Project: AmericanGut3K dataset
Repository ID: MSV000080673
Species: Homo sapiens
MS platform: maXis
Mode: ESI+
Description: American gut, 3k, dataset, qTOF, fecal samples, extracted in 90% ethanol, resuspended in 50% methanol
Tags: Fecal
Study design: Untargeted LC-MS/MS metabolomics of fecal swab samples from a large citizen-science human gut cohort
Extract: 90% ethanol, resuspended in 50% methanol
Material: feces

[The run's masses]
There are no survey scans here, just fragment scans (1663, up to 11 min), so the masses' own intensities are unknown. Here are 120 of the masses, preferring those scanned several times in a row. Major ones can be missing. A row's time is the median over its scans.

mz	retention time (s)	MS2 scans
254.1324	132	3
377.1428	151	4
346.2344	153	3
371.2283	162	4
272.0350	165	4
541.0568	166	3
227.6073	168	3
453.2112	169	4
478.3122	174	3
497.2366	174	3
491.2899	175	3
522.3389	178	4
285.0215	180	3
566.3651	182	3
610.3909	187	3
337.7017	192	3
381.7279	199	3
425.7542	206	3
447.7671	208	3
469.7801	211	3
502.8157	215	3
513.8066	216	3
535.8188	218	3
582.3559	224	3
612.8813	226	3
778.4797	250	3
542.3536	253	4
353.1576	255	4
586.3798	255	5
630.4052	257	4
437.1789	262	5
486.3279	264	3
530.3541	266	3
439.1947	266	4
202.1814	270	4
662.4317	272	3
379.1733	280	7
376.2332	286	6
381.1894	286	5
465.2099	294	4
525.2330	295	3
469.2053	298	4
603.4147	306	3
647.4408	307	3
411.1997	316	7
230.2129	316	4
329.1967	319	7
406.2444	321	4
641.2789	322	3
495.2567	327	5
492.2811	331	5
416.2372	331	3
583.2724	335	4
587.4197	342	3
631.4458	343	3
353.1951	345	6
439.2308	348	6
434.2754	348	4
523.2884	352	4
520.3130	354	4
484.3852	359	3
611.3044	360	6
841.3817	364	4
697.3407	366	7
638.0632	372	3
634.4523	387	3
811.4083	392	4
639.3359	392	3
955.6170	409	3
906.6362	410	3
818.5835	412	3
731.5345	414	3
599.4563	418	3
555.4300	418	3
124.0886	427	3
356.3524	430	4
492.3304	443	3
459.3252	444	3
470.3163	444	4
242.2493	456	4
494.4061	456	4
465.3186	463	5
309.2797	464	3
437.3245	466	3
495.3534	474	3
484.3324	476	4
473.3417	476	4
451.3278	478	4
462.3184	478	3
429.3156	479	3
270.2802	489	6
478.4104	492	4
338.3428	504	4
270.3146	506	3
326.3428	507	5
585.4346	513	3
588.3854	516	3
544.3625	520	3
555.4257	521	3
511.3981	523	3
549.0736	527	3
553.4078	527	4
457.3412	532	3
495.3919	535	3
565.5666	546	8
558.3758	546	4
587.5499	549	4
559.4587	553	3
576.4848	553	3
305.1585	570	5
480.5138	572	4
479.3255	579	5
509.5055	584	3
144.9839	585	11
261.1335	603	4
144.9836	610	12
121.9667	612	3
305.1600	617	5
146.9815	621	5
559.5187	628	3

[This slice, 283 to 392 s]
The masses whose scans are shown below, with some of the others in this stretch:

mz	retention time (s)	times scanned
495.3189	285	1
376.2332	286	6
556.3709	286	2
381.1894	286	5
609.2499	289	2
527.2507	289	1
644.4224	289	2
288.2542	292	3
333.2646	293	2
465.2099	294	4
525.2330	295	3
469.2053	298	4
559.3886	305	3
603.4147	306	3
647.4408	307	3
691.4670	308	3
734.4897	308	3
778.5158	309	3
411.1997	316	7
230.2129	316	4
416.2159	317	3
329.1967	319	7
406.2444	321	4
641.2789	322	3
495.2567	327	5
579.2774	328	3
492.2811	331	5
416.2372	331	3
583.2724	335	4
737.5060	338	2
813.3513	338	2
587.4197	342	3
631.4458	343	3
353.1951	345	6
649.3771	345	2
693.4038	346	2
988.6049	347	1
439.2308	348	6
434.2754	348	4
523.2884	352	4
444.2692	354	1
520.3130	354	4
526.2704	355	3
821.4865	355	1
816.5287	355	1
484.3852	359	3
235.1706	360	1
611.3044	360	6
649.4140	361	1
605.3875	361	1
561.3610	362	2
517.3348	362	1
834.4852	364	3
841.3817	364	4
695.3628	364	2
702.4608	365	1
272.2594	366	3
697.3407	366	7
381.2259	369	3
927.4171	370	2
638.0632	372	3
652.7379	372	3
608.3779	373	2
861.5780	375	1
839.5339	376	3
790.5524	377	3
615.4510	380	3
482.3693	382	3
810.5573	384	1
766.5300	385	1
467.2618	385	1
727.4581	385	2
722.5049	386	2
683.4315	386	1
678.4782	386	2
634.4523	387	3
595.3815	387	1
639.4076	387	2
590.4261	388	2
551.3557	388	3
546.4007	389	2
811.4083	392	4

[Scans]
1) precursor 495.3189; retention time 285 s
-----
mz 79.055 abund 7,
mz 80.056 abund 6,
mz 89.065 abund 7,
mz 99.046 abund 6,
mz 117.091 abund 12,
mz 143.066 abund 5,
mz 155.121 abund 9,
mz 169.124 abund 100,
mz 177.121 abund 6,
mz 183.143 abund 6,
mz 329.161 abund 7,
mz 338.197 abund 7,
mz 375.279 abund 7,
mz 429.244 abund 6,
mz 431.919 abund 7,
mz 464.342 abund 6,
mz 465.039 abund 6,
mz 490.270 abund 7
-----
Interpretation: Low-mass fragments fit 117.091 C6H13O2+, 79.055 C6H7+.

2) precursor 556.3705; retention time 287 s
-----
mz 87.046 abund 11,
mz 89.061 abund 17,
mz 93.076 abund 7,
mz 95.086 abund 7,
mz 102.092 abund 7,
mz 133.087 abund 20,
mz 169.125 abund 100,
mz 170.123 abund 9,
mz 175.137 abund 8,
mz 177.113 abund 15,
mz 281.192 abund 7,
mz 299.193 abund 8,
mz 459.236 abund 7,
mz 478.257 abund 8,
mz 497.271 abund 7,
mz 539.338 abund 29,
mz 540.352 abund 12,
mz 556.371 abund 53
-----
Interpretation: Low-mass fragments fit 102.092 C5H12NO+, 95.086 C7H11+.

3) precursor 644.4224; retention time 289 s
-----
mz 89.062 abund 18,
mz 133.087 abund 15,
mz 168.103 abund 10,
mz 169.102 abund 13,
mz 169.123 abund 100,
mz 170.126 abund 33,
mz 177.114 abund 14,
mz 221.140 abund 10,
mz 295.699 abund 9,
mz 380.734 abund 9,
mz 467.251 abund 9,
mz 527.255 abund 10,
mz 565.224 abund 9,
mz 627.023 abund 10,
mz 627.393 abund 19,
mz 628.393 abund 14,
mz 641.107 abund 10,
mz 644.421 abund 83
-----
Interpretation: Losses from the precursor: NH3 to 627.393. Low-mass fragments fit 168.103 C9H14NO2+.

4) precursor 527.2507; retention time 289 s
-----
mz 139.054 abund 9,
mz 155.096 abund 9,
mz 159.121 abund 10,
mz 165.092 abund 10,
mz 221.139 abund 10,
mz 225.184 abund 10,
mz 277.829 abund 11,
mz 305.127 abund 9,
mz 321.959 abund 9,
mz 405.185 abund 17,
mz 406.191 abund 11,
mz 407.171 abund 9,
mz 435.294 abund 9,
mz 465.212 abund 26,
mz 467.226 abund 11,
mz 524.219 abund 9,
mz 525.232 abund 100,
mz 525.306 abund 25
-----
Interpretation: Unknown.

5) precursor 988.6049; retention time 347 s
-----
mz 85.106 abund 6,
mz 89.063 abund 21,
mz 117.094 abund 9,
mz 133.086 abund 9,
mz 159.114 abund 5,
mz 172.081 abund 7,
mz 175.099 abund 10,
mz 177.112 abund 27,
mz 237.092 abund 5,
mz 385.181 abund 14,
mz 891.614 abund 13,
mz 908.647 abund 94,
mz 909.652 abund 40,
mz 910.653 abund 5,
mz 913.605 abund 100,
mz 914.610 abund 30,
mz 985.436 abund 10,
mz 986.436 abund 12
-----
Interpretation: Losses from the precursor: SO3 to 908.647.

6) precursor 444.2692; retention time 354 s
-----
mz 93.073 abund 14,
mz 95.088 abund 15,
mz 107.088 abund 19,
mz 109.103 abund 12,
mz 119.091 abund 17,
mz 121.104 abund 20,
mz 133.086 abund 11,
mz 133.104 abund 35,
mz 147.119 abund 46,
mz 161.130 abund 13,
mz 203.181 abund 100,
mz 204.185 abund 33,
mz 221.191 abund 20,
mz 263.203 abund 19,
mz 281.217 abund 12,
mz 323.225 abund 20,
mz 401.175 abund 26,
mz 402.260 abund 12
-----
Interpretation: Losses from the precursor: C2H2O to 402.260.

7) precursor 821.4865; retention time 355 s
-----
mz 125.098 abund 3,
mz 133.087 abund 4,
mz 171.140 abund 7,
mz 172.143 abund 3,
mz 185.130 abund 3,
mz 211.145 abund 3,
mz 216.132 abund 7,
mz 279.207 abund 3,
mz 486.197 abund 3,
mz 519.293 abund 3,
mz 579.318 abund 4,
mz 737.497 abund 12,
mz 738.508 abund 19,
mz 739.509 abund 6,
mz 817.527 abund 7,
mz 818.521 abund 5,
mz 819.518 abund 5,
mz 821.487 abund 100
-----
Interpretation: Best ion formula, uncertain: C39H74NaO16+. Another ion of the same compound would help confirm this.

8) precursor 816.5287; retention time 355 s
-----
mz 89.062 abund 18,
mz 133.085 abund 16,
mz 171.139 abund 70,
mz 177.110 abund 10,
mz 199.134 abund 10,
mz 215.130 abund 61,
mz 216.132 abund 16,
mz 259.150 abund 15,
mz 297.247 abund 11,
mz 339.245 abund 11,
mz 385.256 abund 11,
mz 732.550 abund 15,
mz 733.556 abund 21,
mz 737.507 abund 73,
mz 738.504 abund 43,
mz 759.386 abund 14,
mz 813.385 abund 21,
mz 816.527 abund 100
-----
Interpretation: Composition C39H78NO16+; not identified further. A better scan would help confirm this.

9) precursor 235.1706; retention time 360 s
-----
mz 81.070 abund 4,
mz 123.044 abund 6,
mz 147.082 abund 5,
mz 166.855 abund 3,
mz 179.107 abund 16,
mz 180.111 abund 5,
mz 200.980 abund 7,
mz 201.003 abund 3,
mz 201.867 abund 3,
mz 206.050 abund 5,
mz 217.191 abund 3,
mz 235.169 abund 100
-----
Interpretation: Composition C15H23O2+; not identified further. A better scan would help confirm this.

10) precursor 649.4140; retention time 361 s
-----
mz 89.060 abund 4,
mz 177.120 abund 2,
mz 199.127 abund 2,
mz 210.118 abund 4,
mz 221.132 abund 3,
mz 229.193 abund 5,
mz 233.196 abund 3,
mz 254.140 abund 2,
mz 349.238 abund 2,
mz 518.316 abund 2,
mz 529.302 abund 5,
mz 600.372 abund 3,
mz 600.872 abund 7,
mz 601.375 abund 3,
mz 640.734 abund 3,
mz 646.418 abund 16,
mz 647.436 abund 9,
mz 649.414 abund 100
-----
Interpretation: Composition C31H62NaO12+; not identified further. Another ion of the same compound would help confirm this.

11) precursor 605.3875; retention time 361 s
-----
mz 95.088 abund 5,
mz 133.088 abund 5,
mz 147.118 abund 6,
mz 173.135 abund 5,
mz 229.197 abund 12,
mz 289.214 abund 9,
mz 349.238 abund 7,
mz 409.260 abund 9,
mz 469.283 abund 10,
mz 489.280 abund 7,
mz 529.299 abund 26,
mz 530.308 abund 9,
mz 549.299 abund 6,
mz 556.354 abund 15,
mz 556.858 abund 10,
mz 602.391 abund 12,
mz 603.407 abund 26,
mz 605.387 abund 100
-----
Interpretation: Composition C29H58NaO11+; not identified further. Another ion of the same compound would help confirm this.

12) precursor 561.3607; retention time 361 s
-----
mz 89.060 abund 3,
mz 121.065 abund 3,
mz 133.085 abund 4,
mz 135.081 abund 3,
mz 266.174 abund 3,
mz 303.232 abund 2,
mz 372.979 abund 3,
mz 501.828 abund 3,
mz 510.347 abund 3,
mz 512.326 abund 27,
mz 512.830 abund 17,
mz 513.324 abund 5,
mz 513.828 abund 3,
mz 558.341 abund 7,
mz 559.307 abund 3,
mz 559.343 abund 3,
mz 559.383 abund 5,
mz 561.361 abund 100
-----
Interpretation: Low-mass fragments fit 135.081 C9H11O+, 121.065 C8H9O+, 89.060 C4H9O2+.

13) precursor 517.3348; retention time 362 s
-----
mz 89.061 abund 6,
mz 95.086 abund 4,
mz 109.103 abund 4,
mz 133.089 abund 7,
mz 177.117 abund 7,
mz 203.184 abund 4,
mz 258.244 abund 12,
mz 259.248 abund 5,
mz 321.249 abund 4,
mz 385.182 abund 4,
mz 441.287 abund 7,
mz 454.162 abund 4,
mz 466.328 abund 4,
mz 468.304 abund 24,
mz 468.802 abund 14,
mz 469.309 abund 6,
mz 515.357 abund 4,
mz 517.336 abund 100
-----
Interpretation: No annotation.

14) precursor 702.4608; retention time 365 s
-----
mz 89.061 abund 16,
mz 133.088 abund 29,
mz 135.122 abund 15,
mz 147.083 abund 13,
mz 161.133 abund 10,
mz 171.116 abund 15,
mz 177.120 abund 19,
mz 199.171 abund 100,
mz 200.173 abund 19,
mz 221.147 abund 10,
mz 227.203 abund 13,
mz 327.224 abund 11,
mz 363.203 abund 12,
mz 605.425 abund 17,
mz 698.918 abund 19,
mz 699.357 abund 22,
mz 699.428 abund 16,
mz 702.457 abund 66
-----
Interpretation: Best ion formula, uncertain: C33H68NO14+. A better scan would help confirm this.

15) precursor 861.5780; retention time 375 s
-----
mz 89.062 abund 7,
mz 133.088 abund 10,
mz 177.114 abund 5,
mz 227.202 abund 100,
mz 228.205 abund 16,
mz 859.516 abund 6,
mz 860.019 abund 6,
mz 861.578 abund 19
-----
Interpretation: Best ion formula, uncertain: C42H85O17+. Another ion of the same compound would help confirm this.

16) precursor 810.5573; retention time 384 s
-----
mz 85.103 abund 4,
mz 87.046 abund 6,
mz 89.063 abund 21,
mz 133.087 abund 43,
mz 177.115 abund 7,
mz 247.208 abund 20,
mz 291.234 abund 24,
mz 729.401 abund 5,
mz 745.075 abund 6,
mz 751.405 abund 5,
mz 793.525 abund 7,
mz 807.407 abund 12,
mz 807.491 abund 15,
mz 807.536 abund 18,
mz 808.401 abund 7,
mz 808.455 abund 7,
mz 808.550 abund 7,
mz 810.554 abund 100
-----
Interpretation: Best ion formula, uncertain: C41H80NO14+.

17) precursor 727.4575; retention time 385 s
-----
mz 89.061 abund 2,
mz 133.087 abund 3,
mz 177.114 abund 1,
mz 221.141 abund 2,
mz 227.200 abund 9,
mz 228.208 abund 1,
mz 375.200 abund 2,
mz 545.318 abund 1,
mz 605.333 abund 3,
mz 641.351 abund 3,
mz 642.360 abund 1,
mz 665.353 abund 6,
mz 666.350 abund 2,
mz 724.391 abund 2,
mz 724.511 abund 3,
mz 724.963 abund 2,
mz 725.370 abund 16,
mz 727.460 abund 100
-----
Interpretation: Best ion formula, uncertain: C37H68NaO12+. Another ion of the same compound would help confirm this.

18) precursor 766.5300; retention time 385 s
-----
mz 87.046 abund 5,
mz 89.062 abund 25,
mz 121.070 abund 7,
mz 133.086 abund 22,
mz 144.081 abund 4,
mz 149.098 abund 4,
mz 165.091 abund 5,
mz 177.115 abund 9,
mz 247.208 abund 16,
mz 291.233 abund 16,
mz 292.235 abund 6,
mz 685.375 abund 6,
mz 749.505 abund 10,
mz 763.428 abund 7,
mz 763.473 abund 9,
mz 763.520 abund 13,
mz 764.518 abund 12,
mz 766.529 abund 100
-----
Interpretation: Best ion formula, uncertain: C39H76NO13+. A better scan would help confirm this.

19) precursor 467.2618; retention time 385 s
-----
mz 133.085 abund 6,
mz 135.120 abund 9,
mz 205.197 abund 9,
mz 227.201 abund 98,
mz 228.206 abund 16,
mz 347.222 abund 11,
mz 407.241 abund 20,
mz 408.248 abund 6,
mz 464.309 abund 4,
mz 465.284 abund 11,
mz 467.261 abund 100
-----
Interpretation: Likely formula C23H40O8 ([M+Na]+, ion C23H40NaO8+).
Assigned peaks:
  227.201 C14H27O2+
  347.222 C21H31O4+
  407.241 C21H36NaO6+ loss of C2H4O2
  467.261 precursor

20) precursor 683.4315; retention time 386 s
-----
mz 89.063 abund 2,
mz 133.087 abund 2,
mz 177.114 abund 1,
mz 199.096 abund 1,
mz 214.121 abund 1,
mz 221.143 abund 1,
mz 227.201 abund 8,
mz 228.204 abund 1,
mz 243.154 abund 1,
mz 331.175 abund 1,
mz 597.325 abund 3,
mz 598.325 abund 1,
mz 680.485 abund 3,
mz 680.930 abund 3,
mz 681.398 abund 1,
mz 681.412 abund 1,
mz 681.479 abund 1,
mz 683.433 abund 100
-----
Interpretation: Best ion formula, uncertain: C35H64NaO11+. Another ion of the same compound would help confirm this.

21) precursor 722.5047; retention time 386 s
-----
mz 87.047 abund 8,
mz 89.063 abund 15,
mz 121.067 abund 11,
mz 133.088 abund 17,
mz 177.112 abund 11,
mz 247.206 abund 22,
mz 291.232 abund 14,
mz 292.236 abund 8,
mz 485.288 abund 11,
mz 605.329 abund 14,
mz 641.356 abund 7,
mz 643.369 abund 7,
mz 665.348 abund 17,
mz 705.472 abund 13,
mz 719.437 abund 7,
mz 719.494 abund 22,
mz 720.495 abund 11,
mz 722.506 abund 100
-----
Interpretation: Composition C37H72NO12+; not identified further.

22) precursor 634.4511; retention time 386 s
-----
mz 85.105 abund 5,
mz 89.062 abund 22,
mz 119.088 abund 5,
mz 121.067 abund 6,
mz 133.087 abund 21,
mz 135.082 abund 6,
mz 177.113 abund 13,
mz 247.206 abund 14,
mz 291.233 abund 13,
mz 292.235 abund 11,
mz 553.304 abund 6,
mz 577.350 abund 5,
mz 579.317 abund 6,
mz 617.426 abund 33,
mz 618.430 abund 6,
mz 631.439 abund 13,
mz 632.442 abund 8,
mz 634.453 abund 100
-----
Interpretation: Composition C33H64NO10+; not identified further. A better scan would help confirm this.

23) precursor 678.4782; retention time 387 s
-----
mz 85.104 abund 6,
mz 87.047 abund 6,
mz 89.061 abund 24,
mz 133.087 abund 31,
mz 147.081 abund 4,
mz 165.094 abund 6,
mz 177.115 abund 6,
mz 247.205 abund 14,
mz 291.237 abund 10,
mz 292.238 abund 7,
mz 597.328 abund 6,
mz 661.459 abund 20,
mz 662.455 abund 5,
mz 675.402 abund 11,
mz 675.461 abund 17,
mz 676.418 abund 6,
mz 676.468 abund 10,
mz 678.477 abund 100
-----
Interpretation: Composition C35H68NO11+; not identified further. A better scan would help confirm this.

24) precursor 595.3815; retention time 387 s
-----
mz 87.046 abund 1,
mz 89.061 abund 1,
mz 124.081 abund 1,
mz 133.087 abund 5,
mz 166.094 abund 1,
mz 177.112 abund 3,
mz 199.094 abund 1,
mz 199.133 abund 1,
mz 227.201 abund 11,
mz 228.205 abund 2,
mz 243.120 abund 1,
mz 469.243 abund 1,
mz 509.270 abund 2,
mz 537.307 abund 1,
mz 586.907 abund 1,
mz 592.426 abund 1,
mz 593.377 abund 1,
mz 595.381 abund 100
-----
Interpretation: Likely formula C31H56O9 ([M+Na]+, ion C31H56NaO9+). Another ion of the same compound would help confirm this.
Assigned peaks:
  199.094 C8H16NaO4+
  199.133 C11H19O3+
  227.201 C14H27O2+
  243.120 C10H20NaO5+
  469.243 C22H38NaO9+
  509.270 C25H42NaO9+ loss of C6H14
  595.381 precursor

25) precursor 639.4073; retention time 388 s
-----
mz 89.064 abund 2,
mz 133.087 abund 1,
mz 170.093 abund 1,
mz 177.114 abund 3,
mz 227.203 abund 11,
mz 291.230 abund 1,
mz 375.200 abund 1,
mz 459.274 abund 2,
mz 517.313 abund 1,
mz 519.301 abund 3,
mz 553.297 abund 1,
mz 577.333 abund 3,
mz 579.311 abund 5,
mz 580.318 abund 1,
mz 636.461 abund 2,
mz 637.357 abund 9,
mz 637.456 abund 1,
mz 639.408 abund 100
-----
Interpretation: Composition C33H60NaO10+; not identified further. Another ion of the same compound would help confirm this.

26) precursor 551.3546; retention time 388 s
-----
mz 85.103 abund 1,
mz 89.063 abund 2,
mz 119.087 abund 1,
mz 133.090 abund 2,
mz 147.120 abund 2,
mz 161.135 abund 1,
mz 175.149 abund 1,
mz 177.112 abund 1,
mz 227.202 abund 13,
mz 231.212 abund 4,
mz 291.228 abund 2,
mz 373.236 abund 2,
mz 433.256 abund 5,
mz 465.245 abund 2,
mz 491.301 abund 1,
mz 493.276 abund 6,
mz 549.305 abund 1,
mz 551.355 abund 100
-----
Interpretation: Best ion formula, uncertain: C29H52NaO8+. Another ion of the same compound would help confirm this.

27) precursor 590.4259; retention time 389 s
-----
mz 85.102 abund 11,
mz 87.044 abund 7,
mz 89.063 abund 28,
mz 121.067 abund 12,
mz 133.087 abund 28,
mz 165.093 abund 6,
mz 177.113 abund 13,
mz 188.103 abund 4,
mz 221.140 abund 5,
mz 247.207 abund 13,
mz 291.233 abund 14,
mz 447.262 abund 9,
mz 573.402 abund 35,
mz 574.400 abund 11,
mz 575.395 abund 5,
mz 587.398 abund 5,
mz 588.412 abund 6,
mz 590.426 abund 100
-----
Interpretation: Elutes with scan 24, and the two masses fit one molecule, C31H56O9, as [M+Na]+ there and [M+NH4]+ here. The ion is then C31H60NO9+.
Assigned peaks:
  87.044 C4H7O2+
  247.207 C17H27O+
  291.233 C19H31O2+
  573.402 C31H57O9+ loss of NH3
  590.426 precursor
Structure candidates for C31H56O9 [M+NH4]+, most likely first:
  19% CCCCCCC(C)(C)c1ccc(OCCOCCOCCOCCOCCOCCOCCOCCO)cc1
  18% CCCCCCCCCc1ccc(OCCOCCOCCOCCOCCOCCOCCOCCO)cc1
  63% not listed

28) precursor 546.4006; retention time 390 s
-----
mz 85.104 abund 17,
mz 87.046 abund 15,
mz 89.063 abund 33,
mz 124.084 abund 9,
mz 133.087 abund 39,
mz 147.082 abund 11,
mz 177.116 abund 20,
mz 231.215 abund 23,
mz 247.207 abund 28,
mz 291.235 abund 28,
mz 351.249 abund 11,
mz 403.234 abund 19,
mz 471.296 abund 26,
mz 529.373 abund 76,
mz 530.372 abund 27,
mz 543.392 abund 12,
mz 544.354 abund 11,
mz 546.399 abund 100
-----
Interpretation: Composition C29H56NO8+; not identified further. A better scan would help confirm this.

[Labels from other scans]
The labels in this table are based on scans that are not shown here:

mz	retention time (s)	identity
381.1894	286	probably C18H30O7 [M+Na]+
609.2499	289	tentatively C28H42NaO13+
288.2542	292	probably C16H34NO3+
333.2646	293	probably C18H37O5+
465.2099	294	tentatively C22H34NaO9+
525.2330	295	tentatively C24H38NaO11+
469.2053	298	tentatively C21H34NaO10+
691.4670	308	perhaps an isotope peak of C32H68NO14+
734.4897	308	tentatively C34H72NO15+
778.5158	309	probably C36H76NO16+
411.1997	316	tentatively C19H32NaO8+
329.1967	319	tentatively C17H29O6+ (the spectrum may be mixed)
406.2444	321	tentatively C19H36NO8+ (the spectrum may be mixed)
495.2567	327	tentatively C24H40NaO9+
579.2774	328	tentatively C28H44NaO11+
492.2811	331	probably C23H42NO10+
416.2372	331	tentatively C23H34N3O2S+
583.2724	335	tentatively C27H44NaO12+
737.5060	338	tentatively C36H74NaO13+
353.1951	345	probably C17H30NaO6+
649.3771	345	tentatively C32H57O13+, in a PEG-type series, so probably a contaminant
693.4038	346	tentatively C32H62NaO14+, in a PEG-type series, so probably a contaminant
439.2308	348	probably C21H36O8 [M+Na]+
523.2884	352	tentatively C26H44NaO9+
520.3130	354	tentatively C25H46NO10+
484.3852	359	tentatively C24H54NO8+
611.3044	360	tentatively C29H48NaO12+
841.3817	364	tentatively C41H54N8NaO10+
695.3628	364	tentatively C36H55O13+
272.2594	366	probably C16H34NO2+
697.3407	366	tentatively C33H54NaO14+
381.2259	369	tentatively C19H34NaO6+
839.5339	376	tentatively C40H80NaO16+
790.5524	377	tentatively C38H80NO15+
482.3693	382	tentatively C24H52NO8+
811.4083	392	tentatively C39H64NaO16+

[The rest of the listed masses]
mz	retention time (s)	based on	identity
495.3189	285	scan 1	unassigned
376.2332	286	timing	probably [M+NH4]+ of the molecule that gives 381.1894 (C18H30O7)
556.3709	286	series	probably a PEG-type polymer or detergent, one of a series with steps of C2H4O
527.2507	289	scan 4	unassigned
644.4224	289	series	probably a PEG-type polymer or detergent, one of a series with steps of C2H4O
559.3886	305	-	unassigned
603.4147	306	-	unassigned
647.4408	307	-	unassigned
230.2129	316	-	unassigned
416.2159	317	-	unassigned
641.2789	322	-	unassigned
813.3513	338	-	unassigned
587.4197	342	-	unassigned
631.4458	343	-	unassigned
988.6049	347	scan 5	unassigned
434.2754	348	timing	probably [M+NH4]+ of the molecule that gives 439.2308 (C21H36O8)
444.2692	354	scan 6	unassigned
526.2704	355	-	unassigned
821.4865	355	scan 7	tentatively C39H74NaO16+
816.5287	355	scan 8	probably C39H78NO16+
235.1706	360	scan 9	probably C15H23O2+
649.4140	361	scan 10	probably C31H62NaO12+
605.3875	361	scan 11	probably C29H58NaO11+
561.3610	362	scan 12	unassigned
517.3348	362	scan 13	unassigned
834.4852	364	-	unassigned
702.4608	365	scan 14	tentatively C33H68NO14+
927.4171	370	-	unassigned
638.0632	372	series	probably a PEG-type polymer or detergent, one of a series with steps of C2H4O
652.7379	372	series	probably a PEG-type polymer or detergent, one of a series with steps of C2H4O
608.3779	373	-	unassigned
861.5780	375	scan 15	tentatively C42H85O17+
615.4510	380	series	probably a PEG-type polymer or detergent, one of a series with steps of C2H4O
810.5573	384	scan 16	tentatively C41H80NO14+, in a PEG-type series, so probably a contaminant
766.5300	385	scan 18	tentatively C39H76NO13+, in a PEG-type series, so probably a contaminant
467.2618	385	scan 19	probably C23H40O8 [M+Na]+
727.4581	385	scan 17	tentatively C37H68NaO12+, in a PEG-type series, so probably a contaminant
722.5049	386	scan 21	probably C37H72NO12+, in a PEG-type series, so probably a contaminant
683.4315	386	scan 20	tentatively C35H64NaO11+, in a PEG-type series, so probably a contaminant
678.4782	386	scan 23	probably C35H68NO11+, in a PEG-type series, so probably a contaminant
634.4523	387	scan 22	probably C33H64NO10+, in a PEG-type series, so probably a contaminant
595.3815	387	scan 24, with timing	probably [M+Na]+ of the molecule that gives 590.4261 (C31H56O9), in a PEG-type series, so probably a contaminant
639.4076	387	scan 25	probably C33H60NaO10+, in a PEG-type series, so probably a contaminant
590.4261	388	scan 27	probably C31H56O9 [M+NH4]+, in a PEG-type series, so probably a contaminant
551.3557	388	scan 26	tentatively C29H52NaO8+, in a PEG-type series, so probably a contaminant
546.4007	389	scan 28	probably C29H56NO8+, in a PEG-type series, so probably a contaminant

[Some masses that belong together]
- At 286 s, 2 masses probably come from one molecule, C18H30O7: 381.1894 [M+Na]+ and 376.2332 [M+NH4]+.
- At 348 s, 2 masses probably come from one molecule, C21H36O8: 439.2308 [M+Na]+ and 434.2754 [M+NH4]+.
- At 388 s, 2 masses probably come from one molecule, C31H56O9, in a PEG-type series, so probably a contaminant: 590.4261 [M+NH4]+ and 595.3815 [M+Na]+.